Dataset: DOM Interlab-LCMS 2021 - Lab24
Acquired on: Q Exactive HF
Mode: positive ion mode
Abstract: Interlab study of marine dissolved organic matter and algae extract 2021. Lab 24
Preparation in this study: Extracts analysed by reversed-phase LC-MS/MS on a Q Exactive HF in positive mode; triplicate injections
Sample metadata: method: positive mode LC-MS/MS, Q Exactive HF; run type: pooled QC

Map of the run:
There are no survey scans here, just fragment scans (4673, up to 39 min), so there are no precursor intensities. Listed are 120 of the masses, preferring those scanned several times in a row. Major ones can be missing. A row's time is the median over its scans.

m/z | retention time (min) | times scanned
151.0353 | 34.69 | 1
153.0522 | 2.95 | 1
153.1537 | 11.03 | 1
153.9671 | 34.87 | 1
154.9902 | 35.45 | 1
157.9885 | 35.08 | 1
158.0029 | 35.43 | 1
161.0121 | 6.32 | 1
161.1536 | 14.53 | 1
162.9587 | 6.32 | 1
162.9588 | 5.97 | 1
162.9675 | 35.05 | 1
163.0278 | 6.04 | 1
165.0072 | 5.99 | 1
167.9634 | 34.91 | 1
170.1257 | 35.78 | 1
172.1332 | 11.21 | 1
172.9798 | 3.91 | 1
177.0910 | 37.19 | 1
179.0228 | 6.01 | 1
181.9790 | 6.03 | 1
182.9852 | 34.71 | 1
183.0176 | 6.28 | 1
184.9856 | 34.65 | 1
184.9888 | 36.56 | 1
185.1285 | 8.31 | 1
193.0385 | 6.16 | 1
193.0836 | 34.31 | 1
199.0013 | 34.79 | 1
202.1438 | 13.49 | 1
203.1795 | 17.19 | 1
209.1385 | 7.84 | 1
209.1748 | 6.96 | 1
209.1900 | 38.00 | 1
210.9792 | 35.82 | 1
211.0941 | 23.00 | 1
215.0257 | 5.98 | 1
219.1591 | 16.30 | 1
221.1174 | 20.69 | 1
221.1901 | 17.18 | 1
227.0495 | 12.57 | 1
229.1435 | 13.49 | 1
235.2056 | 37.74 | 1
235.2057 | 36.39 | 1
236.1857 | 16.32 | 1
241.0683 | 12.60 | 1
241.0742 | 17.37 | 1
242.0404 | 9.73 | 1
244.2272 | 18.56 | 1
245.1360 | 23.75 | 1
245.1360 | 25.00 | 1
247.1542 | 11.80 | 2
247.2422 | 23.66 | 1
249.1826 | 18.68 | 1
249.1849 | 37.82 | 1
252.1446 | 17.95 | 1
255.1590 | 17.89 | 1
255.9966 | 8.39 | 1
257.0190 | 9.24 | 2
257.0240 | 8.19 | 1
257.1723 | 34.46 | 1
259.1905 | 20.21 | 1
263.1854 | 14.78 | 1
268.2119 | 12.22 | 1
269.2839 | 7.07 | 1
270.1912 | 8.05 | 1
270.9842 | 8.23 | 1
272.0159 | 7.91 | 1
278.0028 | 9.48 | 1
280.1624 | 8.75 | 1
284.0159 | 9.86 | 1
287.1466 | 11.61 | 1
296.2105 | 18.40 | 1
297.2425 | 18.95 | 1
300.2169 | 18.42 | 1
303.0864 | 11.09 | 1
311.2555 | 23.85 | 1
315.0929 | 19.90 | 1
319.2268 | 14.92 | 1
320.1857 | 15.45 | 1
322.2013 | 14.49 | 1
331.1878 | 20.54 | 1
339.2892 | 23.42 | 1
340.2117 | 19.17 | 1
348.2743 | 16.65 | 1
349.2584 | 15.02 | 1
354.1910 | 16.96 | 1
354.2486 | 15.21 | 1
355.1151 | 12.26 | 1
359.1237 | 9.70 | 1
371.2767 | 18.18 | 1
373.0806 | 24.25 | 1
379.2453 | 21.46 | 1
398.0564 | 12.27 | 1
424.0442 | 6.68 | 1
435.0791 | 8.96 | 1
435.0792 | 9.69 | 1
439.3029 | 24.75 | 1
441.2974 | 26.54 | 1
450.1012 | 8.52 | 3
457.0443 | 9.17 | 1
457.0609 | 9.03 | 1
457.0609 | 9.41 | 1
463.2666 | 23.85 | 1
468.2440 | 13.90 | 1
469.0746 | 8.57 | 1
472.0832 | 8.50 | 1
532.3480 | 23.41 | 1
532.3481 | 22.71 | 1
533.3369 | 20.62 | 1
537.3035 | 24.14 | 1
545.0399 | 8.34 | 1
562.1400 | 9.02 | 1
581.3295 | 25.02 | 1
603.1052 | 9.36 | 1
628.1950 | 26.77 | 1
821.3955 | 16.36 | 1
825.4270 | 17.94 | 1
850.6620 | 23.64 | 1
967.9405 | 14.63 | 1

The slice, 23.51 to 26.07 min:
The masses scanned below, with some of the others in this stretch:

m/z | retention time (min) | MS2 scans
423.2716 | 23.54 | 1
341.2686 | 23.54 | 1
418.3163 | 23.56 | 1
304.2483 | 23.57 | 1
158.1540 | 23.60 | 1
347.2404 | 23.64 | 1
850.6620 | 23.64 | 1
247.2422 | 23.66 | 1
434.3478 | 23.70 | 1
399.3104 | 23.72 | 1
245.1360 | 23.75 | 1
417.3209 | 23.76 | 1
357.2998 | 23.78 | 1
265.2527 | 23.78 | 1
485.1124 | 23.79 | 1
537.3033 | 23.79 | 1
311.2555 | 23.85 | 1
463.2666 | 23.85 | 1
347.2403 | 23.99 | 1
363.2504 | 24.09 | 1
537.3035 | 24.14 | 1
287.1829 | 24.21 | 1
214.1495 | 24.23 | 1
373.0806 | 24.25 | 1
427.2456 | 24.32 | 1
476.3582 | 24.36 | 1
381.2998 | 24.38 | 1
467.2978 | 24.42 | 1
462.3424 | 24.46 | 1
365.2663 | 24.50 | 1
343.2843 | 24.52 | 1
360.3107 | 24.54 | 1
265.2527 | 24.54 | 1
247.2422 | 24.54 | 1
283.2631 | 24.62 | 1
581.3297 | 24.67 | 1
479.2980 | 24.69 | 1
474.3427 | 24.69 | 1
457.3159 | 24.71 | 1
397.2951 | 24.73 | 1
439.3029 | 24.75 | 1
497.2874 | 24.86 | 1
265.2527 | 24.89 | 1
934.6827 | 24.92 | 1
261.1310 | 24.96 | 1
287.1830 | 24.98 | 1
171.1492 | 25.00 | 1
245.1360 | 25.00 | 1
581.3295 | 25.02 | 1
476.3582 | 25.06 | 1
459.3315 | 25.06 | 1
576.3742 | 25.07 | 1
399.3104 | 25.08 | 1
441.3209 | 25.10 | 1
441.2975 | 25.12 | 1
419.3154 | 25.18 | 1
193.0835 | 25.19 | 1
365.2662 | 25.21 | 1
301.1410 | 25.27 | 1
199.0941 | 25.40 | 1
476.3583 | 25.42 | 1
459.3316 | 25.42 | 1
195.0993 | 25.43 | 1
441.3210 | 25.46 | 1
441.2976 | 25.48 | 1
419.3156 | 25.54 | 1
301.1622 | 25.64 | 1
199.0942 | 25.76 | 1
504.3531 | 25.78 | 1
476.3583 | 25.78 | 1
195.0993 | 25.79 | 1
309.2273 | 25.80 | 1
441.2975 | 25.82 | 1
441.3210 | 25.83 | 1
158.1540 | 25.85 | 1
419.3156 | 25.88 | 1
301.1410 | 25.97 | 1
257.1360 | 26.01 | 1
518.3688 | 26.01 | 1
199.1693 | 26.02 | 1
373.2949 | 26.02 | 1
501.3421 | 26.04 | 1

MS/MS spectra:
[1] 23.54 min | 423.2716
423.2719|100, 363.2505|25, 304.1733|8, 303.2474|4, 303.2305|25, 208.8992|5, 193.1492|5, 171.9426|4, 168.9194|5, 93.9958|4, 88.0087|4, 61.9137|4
C22H40NaO6+; most likely C22H40O6 as [M+Na]+. No structure assigned. Estimated probability 0.96.
Candidates for C22H40O6 [M+Na]+, with the chance of each: 9,10-diacetyloxyoctadecanoic acid, CCCCCCCCC(OC(C)=O)C(CCCCCCCC(=O)O)OC(C)=O, p=0.06; 9,12-diacetyloxyoctadecanoic acid, CCCCCCC(CCC(CCCCCCCC(=O)O)OC(C)=O)OC(C)=O, p=0.05; something else, p=0.89
Peak assignments: 303.2305 C18H32NaO2+; 363.2505 C20H36NaO4+ loss of C2H4O2; 423.2719 C22H40NaO6+ precursor

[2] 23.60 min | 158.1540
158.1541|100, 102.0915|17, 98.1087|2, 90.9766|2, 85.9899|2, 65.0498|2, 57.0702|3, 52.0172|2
C9H20NO+; most likely C9H19NO as [M+H]+. No structure assigned. Estimated probability 0.92.
Peak assignments: 57.0702 C4H9+; 102.0915 C5H12NO+ loss of C4H8; 158.1541 C9H20NO+ precursor

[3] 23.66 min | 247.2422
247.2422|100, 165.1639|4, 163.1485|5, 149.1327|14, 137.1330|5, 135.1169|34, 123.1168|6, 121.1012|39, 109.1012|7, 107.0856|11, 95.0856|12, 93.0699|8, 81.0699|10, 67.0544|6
The ion is C18H31+. Estimated probability 1.00.
Peak assignments: 67.0544 C5H7+; 81.0699 C6H9+; 93.0699 C7H9+; 95.0856 C7H11+; 107.0856 C8H11+; 109.1012 C8H13+; 121.1012 C9H13+; 123.1168 C9H15+; 135.1169 C10H15+; 137.1330 C10H17+; 149.1327 C11H17+ loss of C7H14; 163.1485 C12H19+ loss of C6H12; 165.1639 C12H21+ loss of C6H10; 247.2422 C18H31+ precursor

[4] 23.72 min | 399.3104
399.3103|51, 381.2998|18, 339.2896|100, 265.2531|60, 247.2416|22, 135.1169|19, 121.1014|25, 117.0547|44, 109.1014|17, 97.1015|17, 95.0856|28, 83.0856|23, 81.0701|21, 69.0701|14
The ion is C23H43O5+. Estimated probability 1.00. Class: Glycerolipids.
Peak assignments: 69.0701 C5H9+; 81.0701 C6H9+; 83.0856 C6H11+; 95.0856 C7H11+; 97.1015 C7H13+; 109.1014 C8H13+; 117.0547 C5H9O3+; 121.1014 C9H13+; 135.1169 C10H15+; 247.2416 C18H31+; 265.2531 C18H33O+; 339.2896 C21H39O3+ loss of C2H4O2; 381.2998 C23H41O4+ loss of H2O; 399.3103 C23H43O5+ precursor

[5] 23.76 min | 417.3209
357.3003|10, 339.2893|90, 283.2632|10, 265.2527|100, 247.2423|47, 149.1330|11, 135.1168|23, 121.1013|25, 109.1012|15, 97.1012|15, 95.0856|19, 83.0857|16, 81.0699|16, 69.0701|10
C23H45O6+; most likely C23H44O6 as [M+H]+. No structure assigned. Estimated probability 0.99.
Peak assignments: 69.0701 C5H9+; 81.0699 C6H9+; 83.0857 C6H11+; 95.0856 C7H11+; 97.1012 C7H13+; 109.1012 C8H13+; 121.1013 C9H13+; 135.1168 C10H15+; 149.1330 C11H17+; 265.2527 C18H33O+; 283.2632 C18H35O2+; 339.2893 C21H39O3+ loss of C2H6O3; 357.3003 C21H41O4+ loss of C2H4O2

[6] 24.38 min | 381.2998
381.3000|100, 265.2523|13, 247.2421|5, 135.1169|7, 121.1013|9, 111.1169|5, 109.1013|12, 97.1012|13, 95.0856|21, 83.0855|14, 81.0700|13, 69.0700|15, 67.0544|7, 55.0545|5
The ion is C23H41O4+. Estimated probability 1.00. Class: Glycerolipids.
Peak assignments: 55.0545 C4H7+; 67.0544 C5H7+; 69.0700 C5H9+; 81.0700 C6H9+; 83.0855 C6H11+; 95.0856 C7H11+; 97.1012 C7H13+; 109.1013 C8H13+; 111.1169 C8H15+; 121.1013 C9H13+; 135.1169 C10H15+; 247.2421 C18H31+; 265.2523 C18H33O+; 381.3000 C23H41O4+ precursor

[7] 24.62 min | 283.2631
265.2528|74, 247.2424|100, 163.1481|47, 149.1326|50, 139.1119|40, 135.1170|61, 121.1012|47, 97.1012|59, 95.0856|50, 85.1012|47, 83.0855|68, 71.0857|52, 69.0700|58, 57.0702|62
The ion is C18H35O2+. Estimated probability 1.00.
Peak assignments: 57.0702 C4H9+; 69.0700 C5H9+; 71.0857 C5H11+; 83.0855 C6H11+; 85.1012 C6H13+; 95.0856 C7H11+; 97.1012 C7H13+; 121.1012 C9H13+; 135.1170 C10H15+; 139.1119 C9H15O+; 149.1326 C11H17+; 247.2424 C18H31+ loss of 2 H2O; 265.2528 C18H33O+ loss of H2O

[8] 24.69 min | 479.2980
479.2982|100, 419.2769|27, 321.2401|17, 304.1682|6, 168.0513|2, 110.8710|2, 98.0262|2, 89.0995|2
C25H44NaO7+; most likely C25H44O7 as [M+Na]+. No structure assigned. Estimated probability 0.96.
Peak assignments: 321.2401 C18H34NaO3+; 419.2769 C23H40NaO5+ loss of C2H4O2; 479.2982 C25H44NaO7+ precursor

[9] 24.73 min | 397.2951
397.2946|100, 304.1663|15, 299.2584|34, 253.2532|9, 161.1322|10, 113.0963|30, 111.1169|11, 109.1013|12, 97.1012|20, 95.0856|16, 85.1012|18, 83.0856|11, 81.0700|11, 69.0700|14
The ion is C23H41O5+. Estimated probability 0.96.
Peak assignments: 69.0700 C5H9+; 81.0700 C6H9+; 83.0856 C6H11+; 85.1012 C6H13+; 95.0856 C7H11+; 97.1012 C7H13+; 109.1013 C8H13+; 111.1169 C8H15+; 113.0963 C7H13O+; 161.1322 C12H17+; 253.2532 C17H33O+; 299.2584 C18H35O3+ loss of C5H6O2; 397.2946 C23H41O5+ precursor

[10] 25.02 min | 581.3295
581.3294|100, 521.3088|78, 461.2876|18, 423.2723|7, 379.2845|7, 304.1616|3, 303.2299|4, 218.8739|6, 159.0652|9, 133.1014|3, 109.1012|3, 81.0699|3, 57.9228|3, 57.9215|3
C29H50NaO10+; most likely C29H50O10 as [M+Na]+. No structure assigned. Estimated probability 0.95.
Peak assignments: 159.0652 C7H11O4+; 303.2299 C18H32NaO2+; 379.2845 C23H39O4+; 423.2723 C22H40NaO6+; 461.2876 C25H42NaO6+; 521.3088 C27H46NaO8+ loss of C2H4O2; 581.3294 C29H50NaO10+ precursor

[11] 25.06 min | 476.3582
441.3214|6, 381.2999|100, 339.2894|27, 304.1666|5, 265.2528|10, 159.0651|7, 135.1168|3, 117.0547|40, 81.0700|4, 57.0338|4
C25H50NO7+; most likely C25H46O7 as [M+NH4]+. No structure assigned. Estimated probability 0.98.
Candidates for C25H46O7 [M+NH4]+, with the chance of each: CCCCCCCCCCCCCCCC(CC(=O)OC(CO)COC(C)=O)OC(C)=O, p=0.09; something else, p=0.91
Peak assignments: 117.0547 C5H9O3+; 159.0651 C7H11O4+; 265.2528 C18H33O+; 339.2894 C21H39O3+; 381.2999 C23H41O4+; 441.3214 C25H45O6+ loss of H2O + NH3

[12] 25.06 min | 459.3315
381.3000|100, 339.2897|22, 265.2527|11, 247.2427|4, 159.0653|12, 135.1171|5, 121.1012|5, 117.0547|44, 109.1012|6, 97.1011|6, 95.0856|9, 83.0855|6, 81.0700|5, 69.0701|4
Comes out with scan 11, and together they fit one molecule, C25H46O7, as [M+NH4]+ there and [M+H]+ here. That would make the ion C25H47O7+.
Candidates for C25H46O7 [M+H]+, with the chance of each: CCCCCCCCCCCCCCCC(CC(=O)OC(CO)COC(C)=O)OC(C)=O, p=0.09; something else, p=0.91
Peak assignments: 81.0700 C6H9+; 83.0855 C6H11+; 95.0856 C7H11+; 97.1011 C7H13+; 109.1012 C8H13+; 117.0547 C5H9O3+; 121.1012 C9H13+; 135.1171 C10H15+; 159.0653 C7H11O4+; 247.2427 C18H31+; 265.2527 C18H33O+; 339.2897 C21H39O3+; 381.3000 C23H41O4+ loss of C2H6O3

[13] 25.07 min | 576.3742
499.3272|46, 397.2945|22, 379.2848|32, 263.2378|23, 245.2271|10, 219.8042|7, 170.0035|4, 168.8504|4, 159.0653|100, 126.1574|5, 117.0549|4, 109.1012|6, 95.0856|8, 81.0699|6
Elutes with scan 10, and together they fit one molecule, C29H50O10, as [M+Na]+ there and [M+NH4]+ here. Tentatively 2,3-diacetyloxypropyl 9,10-diacetyloxyoctadecanoate, CCCCCCCCC(OC(C)=O)C(CCCCCCCC(=O)OCC(COC(C)=O)OC(C)=O)OC(C)=O or a related isomer (C29H50O10, [M+NH4]+). Estimated probability 0.52.
Candidates for C29H50O10 [M+NH4]+, with the chance of each: 2,3-diacetyloxypropyl 9,10-diacetyloxyoctadecanoate, CCCCCCCCC(OC(C)=O)C(CCCCCCCC(=O)OCC(COC(C)=O)OC(C)=O)OC(C)=O, p=0.30; 1,3-diacetyloxypropan-2-yl 9,10-diacetyloxyoctadecanoate, CCCCCCCCC(OC(C)=O)C(CCCCCCCC(=O)OC(COC(C)=O)COC(C)=O)OC(C)=O, p=0.06; something else, p=0.64
Peak assignments: 81.0699 C6H9+; 95.0856 C7H11+; 109.1012 C8H13+; 117.0549 C5H9O3+; 159.0653 C7H11O4+; 245.2271 C18H29+; 263.2378 C18H31O+; 379.2848 C23H39O4+; 397.2945 C23H41O5+; 499.3272 C27H47O8+ loss of C2H7NO2

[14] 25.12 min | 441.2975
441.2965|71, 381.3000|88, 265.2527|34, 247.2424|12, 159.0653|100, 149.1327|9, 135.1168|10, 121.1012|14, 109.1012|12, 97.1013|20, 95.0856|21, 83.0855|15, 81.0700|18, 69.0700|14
Tentatively Diisononyl phthalate, CC(C)CCCCCCOC(=O)c1ccccc1C(=O)OCCCCCCC(C)C or a related isomer (C26H42O4, [M+Na]+). Estimated probability 0.53. Class: Benzene and substituted derivatives. This ion alone may not settle the call.
Peak assignments: 69.0700 C5H9+; 81.0700 C6H9+; 83.0855 C6H11+; 95.0856 C7H11+; 97.1013 C7H13+; 109.1012 C8H13+; 121.1012 C9H13+; 135.1168 C10H15+; 149.1327 C11H17+; 159.0653 C7H11O4+; 247.2424 C18H31+; 265.2527 C18H33O+; 381.3000 C23H41O4+ loss of C3HNa; 441.2965 C26H42NaO4+ precursor

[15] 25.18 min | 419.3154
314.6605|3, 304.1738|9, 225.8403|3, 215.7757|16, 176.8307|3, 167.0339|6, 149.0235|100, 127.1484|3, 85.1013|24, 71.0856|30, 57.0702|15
Tentative formulas, best first: C26H43O4+ 0.80. Under C26H43O4+: assigned ions: 167.0339 C8H7O4+, 149.0235 C8H5O3+, 85.1013 C6H13+, 71.0856 C5H11+, 57.0702 C4H9+. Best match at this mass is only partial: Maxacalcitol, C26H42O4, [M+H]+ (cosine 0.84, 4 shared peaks). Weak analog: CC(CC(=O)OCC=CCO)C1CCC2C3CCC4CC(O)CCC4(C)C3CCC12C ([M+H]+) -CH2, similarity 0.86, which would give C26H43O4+.

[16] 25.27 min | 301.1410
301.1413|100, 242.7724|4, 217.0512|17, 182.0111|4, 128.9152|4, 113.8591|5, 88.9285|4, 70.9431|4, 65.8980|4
The ion is C16H22NaO4+. This ion alone may not settle the call.

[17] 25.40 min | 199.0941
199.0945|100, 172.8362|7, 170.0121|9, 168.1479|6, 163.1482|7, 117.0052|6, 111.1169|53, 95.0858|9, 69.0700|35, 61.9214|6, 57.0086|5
Low-mass fragments fit 69.0700 C5H9+. No formula scored well. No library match.

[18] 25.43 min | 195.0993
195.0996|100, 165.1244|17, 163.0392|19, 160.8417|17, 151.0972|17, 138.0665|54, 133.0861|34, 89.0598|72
Low-mass fragments fit 138.0665 C6H8N3O+, 133.0861 C6H13O3+, 89.0598 C4H9O2+. Possible markers: 133.0861 (polyethylene glycol unit), 89.0598 (polyethylene glycol unit). No formula scored well. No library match.

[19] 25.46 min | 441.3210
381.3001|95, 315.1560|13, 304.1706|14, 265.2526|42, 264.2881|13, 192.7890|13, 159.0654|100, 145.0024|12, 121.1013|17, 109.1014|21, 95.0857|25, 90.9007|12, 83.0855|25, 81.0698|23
Ion formula probably C25H45O6+.
Peak assignments: 81.0698 C6H9+; 83.0855 C6H11+; 95.0857 C7H11+; 109.1014 C8H13+; 121.1013 C9H13+; 159.0654 C7H11O4+; 265.2526 C18H33O+; 381.3001 C23H41O4+ loss of C2H4O2

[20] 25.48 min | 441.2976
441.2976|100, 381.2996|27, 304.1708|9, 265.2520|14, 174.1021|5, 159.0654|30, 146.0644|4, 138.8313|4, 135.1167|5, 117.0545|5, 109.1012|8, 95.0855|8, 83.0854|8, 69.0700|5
Tentatively Diisononyl phthalate, CC(C)CCCCCCOC(=O)c1ccccc1C(=O)OCCCCCCC(C)C or a related isomer (C26H42O4, [M+Na]+). Estimated probability 0.54. Class: Benzene and substituted derivatives. This ion alone may not settle the call.
Peak assignments: 69.0700 C5H9+; 83.0854 C6H11+; 95.0855 C7H11+; 109.1012 C8H13+; 117.0545 C5H9O3+; 135.1167 C10H15+; 159.0654 C7H11O4+; 265.2520 C18H33O+; 381.2996 C23H41O4+ loss of C3HNa; 441.2976 C26H42NaO4+ precursor

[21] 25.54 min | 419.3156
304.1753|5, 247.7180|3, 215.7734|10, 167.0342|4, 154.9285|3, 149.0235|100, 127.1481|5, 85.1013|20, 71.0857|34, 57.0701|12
Tentative formulas, best first: C26H43O4+ 0.79. If right, neutral C26H42O4, [M+H]+. Under C26H43O4+: fragment formulas: 167.0342 C8H7O4+, 149.0235 C8H5O3+, 127.1481 C9H19+, 85.1013 C6H13+, 71.0857 C5H11+, 57.0701 C4H9+. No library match.

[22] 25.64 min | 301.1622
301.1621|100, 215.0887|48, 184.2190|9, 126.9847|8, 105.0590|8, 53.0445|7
Tentative formulas, best first: C19H25OS+ 0.10. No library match.

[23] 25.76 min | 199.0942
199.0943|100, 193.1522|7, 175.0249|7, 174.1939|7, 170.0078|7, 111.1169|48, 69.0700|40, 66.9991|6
Low-mass fragments fit 69.0700 C5H9+. No formula scored well. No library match.

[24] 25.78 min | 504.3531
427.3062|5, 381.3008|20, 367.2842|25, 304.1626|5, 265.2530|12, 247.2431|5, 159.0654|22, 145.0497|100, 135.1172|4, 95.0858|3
C26H50NO8+; most likely C26H46O8 as [M+NH4]+. No structure assigned. A better scan would help confirm this. Estimated probability 0.81.
Peak assignments: 145.0497 C6H9O4+; 159.0654 C7H11O4+; 247.2431 C18H31+; 265.2530 C18H33O+; 367.2842 C22H39O4+; 381.3008 C23H41O4+; 427.3062 C24H43O6+ loss of C2H7NO2

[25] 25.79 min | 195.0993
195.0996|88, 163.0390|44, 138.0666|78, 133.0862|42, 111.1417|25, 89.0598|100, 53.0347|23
Low-mass fragments fit 138.0666 C6H8N3O+, 133.0862 C6H13O3+, 89.0598 C4H9O2+. Possible markers: 133.0862 (polyethylene glycol unit), 89.0598 (polyethylene glycol unit). No formula scored well. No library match.

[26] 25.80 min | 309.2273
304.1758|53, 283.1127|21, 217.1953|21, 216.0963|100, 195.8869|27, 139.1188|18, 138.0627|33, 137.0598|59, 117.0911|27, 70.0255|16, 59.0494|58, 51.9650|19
Low-mass fragments fit 117.0911 C6H13O2+, 59.0494 C3H7O+. No formula scored well. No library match.

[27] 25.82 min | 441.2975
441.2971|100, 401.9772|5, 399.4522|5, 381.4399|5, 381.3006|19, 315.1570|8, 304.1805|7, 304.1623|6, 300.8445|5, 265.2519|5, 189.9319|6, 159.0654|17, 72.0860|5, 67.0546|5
Tentatively Diisononyl phthalate, CC(C)CCCCCCOC(=O)c1ccccc1C(=O)OCCCCCCC(C)C or a related isomer (C26H42O4, [M+Na]+). Estimated probability 0.54. Class: Benzene and substituted derivatives. This ion alone may not settle the call.
Peak assignments: 67.0546 C5H7+; 159.0654 C7H11O4+; 265.2519 C18H33O+; 315.1570 C17H24NaO4+; 381.3006 C23H41O4+ loss of C3HNa; 441.2971 C26H42NaO4+ precursor

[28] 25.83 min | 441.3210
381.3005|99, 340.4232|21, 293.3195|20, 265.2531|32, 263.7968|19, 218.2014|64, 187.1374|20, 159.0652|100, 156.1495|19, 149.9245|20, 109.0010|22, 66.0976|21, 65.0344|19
Ion formula probably C25H45O6+.

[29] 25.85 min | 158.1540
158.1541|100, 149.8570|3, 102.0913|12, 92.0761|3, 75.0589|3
C9H20NO+; most likely C9H19NO as [M+H]+. No structure assigned. Estimated probability 0.90.
Peak assignments: 102.0913 C5H12NO+ loss of C4H8; 158.1541 C9H20NO+ precursor

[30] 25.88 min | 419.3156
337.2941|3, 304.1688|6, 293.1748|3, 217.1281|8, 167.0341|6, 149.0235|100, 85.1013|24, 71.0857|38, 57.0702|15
Tentative formulas, best first: C26H43O4+ 0.72. If right, neutral C26H42O4, [M+H]+. Under C26H43O4+: assigned ions: 167.0341 C8H7O4+, 149.0235 C8H5O3+, 85.1013 C6H13+, 71.0857 C5H11+, 57.0702 C4H9+. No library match.

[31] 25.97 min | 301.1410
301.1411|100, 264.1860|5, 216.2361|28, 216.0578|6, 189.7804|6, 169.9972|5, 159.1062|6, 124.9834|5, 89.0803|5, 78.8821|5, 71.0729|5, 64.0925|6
The ion is C16H22NaO4+. This ion alone may not settle the call.

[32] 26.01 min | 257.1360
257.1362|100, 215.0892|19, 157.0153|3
Ion formula probably C11H22NaO5+. Estimated probability 0.81.
Peak assignments: 215.0892 C8H16NaO5+ loss of C3H6; 257.1362 C11H22NaO5+ precursor

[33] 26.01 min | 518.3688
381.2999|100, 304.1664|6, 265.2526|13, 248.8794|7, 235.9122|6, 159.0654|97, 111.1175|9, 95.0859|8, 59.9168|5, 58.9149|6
Tentatively 2,3-diacetyloxypropyl 9-acetyloxyoctadecanoate, CCCCCCCCCC(CCCCCCCC(=O)OCC(COC(C)=O)OC(C)=O)OC(C)=O or a related isomer (C27H48O8, [M+NH4]+). Estimated probability 0.52.
Peak assignments: 95.0859 C7H11+; 111.1175 C8H15+; 159.0654 C7H11O4+; 265.2526 C18H33O+; 381.2999 C23H41O4+

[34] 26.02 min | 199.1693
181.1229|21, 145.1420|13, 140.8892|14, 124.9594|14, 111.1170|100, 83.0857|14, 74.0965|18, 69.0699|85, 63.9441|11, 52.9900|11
C12H23O2+; most likely C12H22O2 as [M+H]+. No structure assigned. A better scan would help confirm this. Estimated probability 0.78.
Peak assignments: 69.0699 C5H9+; 83.0857 C6H11+; 111.1170 C8H15+ loss of C4H8O2

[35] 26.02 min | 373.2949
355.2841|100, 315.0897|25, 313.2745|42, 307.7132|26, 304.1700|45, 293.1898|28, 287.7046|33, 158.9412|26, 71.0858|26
Ion formula probably C21H41O5+.

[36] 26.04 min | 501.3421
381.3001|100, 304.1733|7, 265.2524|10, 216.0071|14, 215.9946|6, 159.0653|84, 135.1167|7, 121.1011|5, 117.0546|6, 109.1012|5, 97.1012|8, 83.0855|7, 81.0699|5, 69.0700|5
Elutes with scan 33, and together they fit one molecule, C27H48O8, as [M+NH4]+ there and [M+H]+ here. That would make the ion C27H49O8+.
Peak assignments: 69.0700 C5H9+; 81.0699 C6H9+; 83.0855 C6H11+; 97.1012 C7H13+; 109.1012 C8H13+; 117.0546 C5H9O3+; 121.1011 C9H13+; 135.1167 C10H15+; 159.0653 C7H11O4+; 265.2524 C18H33O+; 381.3001 C23H41O4+

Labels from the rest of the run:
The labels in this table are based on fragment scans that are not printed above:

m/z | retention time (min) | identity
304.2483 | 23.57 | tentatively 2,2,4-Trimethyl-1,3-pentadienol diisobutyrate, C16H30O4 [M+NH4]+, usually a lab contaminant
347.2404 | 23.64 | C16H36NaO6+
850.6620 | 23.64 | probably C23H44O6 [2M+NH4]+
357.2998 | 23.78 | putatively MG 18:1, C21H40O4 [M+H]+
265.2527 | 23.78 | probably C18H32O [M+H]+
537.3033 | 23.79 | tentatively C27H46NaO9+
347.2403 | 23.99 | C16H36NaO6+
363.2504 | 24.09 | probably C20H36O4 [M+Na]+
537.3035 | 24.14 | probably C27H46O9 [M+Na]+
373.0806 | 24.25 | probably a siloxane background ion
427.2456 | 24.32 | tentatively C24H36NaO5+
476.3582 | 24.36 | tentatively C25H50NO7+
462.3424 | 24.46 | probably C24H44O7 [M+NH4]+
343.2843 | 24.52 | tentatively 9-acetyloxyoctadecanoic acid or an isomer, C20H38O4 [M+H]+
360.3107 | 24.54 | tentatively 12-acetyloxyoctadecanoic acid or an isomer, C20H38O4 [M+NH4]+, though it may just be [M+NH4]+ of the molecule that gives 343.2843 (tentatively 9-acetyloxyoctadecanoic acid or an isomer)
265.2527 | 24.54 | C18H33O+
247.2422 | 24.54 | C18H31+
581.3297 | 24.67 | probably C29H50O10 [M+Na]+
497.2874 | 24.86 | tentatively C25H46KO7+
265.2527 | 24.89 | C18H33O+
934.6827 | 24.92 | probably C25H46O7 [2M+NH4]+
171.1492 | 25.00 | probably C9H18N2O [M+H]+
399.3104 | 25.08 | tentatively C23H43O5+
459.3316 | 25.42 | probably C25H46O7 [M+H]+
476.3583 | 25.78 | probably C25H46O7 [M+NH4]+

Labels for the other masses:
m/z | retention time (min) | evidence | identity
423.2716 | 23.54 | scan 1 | probably C22H40O6 [M+Na]+
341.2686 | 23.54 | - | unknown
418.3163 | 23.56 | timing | probably [M+NH4]+ of the molecule that gives 423.2716 (C22H40O6)
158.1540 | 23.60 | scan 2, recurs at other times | probably C9H19NO [M+H]+ (perhaps background, or a peak's tail)
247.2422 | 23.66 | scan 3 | C18H31+
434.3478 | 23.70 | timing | probably [M+NH4]+ of the molecule that gives 417.3209 (C23H44O6)
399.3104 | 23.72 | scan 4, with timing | probably [M+H-H2O]+ of the molecule that gives 417.3209 (C23H44O6)
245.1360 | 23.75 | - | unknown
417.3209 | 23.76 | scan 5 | probably C23H44O6 [M+H]+
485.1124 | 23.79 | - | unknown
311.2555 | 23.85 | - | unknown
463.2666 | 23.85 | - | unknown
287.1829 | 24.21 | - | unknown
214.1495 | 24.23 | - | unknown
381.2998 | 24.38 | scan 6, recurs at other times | C23H41O4+ (perhaps background, or a peak's tail)
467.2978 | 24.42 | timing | probably [M+Na]+ of the molecule that gives 462.3424 (C24H44O7)
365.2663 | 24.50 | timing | probably [M+Na]+ of the molecule that gives 343.2843 (tentatively 9-acetyloxyoctadecanoic acid or an isomer)
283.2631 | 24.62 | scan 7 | C18H35O2+
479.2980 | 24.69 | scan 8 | probably C25H44O7 [M+Na]+
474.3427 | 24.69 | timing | probably [M+NH4]+ of the molecule that gives 479.2980 (C25H44O7)
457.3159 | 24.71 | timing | probably [M+H]+ of the molecule that gives 479.2980 (C25H44O7)
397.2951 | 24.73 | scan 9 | C23H41O5+
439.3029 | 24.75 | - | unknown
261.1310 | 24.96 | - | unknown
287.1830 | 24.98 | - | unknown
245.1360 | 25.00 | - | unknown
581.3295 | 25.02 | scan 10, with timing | probably [M+Na]+ of the molecule that gives 576.3742 (C29H50O10)
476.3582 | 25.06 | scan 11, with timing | probably [M+NH4]+ of the molecule that gives 459.3315 (C25H46O7)
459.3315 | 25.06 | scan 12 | probably C25H46O7 [M+H]+
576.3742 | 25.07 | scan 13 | tentatively 2,3-diacetyloxypropyl 9,10-diacetyloxyoctadecanoate or an isomer, C29H50O10 [M+NH4]+
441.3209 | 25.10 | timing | probably [M+H-H2O]+ of the molecule that gives 459.3315 (C25H46O7)
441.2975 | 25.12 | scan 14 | tentatively Diisononyl phthalate or an isomer, C26H42O4 [M+Na]+, usually a lab contaminant
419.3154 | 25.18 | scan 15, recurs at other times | unknown (perhaps background, or a peak's tail)
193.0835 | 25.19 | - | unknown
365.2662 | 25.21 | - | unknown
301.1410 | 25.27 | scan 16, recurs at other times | probably C16H22NaO4+ (perhaps background, or a peak's tail)
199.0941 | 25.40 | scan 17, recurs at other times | unknown (perhaps background, or a peak's tail)
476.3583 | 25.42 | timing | probably [M+NH4]+ of the molecule that gives 459.3316 (C25H46O7)
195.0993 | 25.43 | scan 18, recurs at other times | unknown (perhaps background, or a peak's tail)
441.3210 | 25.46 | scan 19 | tentatively C25H45O6+
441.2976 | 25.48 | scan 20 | tentatively Diisononyl phthalate or an isomer, C26H42O4 [M+Na]+, usually a lab contaminant
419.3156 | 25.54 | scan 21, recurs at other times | unknown (perhaps background, or a peak's tail)
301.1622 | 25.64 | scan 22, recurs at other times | unknown (perhaps background, or a peak's tail)
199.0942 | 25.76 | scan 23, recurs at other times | unknown (perhaps background, or a peak's tail)
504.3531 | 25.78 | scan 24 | probably C26H46O8 [M+NH4]+
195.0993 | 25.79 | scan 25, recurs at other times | unknown (perhaps background, or a peak's tail)
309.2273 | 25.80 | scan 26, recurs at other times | unknown (perhaps background, or a peak's tail)
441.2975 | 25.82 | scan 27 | tentatively Diisononyl phthalate or an isomer, C26H42O4 [M+Na]+, usually a lab contaminant
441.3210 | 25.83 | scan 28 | tentatively C25H45O6+
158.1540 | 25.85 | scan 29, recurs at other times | probably C9H19NO [M+H]+ (perhaps background, or a peak's tail)
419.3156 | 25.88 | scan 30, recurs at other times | unknown (perhaps background, or a peak's tail)
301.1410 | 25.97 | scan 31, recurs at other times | probably C16H22NaO4+ (perhaps background, or a peak's tail)
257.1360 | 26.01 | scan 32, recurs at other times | tentatively C11H22NaO5+ (perhaps background, or a peak's tail)
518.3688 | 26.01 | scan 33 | tentatively 2,3-diacetyloxypropyl 9-acetyloxyoctadecanoate or an isomer, C27H48O8 [M+NH4]+
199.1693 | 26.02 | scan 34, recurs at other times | probably C12H22O2 [M+H]+ (perhaps background, or a peak's tail)
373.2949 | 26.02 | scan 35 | tentatively C21H41O5+
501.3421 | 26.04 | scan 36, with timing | probably [M+H]+ of the molecule that gives 518.3688 (C27H48O8)

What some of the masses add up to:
- At 23.54 min, 2 masses probably come from one molecule, C22H40O6: 423.2716 [M+Na]+ and 418.3163 [M+NH4]+.
- At 23.76 min, 3 masses probably come from one molecule, C23H44O6: 417.3209 [M+H]+, 434.3478 [M+NH4]+ and 399.3104 [M+H-H2O]+.
- At 24.46 min, 2 masses probably come from one molecule, C24H44O7: 462.3424 [M+NH4]+ and 467.2978 [M+Na]+.
- At 24.52 min, 2 masses probably come from one molecule, tentatively 9-acetyloxyoctadecanoic acid or an isomer (C20H38O4): 343.2843 [M+H]+ and 365.2663 [M+Na]+.
- At 24.69 min, 3 masses probably come from one molecule, C25H44O7: 479.2980 [M+Na]+, 457.3159 [M+H]+ and 474.3427 [M+NH4]+.
- At 25.06 min, 3 masses probably come from one molecule, C25H46O7: 459.3315 [M+H]+, 476.3582 [M+NH4]+ and 441.3209 [M+H-H2O]+.
- At 25.07 min, 2 masses probably come from one molecule, tentatively 2,3-diacetyloxypropyl 9,10-diacetyloxyoctadecanoate or an isomer (C29H50O10): 576.3742 [M+NH4]+ and 581.3295 [M+Na]+.
- At 25.42 min, 2 masses probably come from one molecule, C25H46O7: 459.3316 [M+H]+ and 476.3583 [M+NH4]+.
- At 26.01 min, 2 masses probably come from one molecule, tentatively 2,3-diacetyloxypropyl 9-acetyloxyoctadecanoate or an isomer (C27H48O8): 518.3688 [M+NH4]+ and 501.3421 [M+H]+.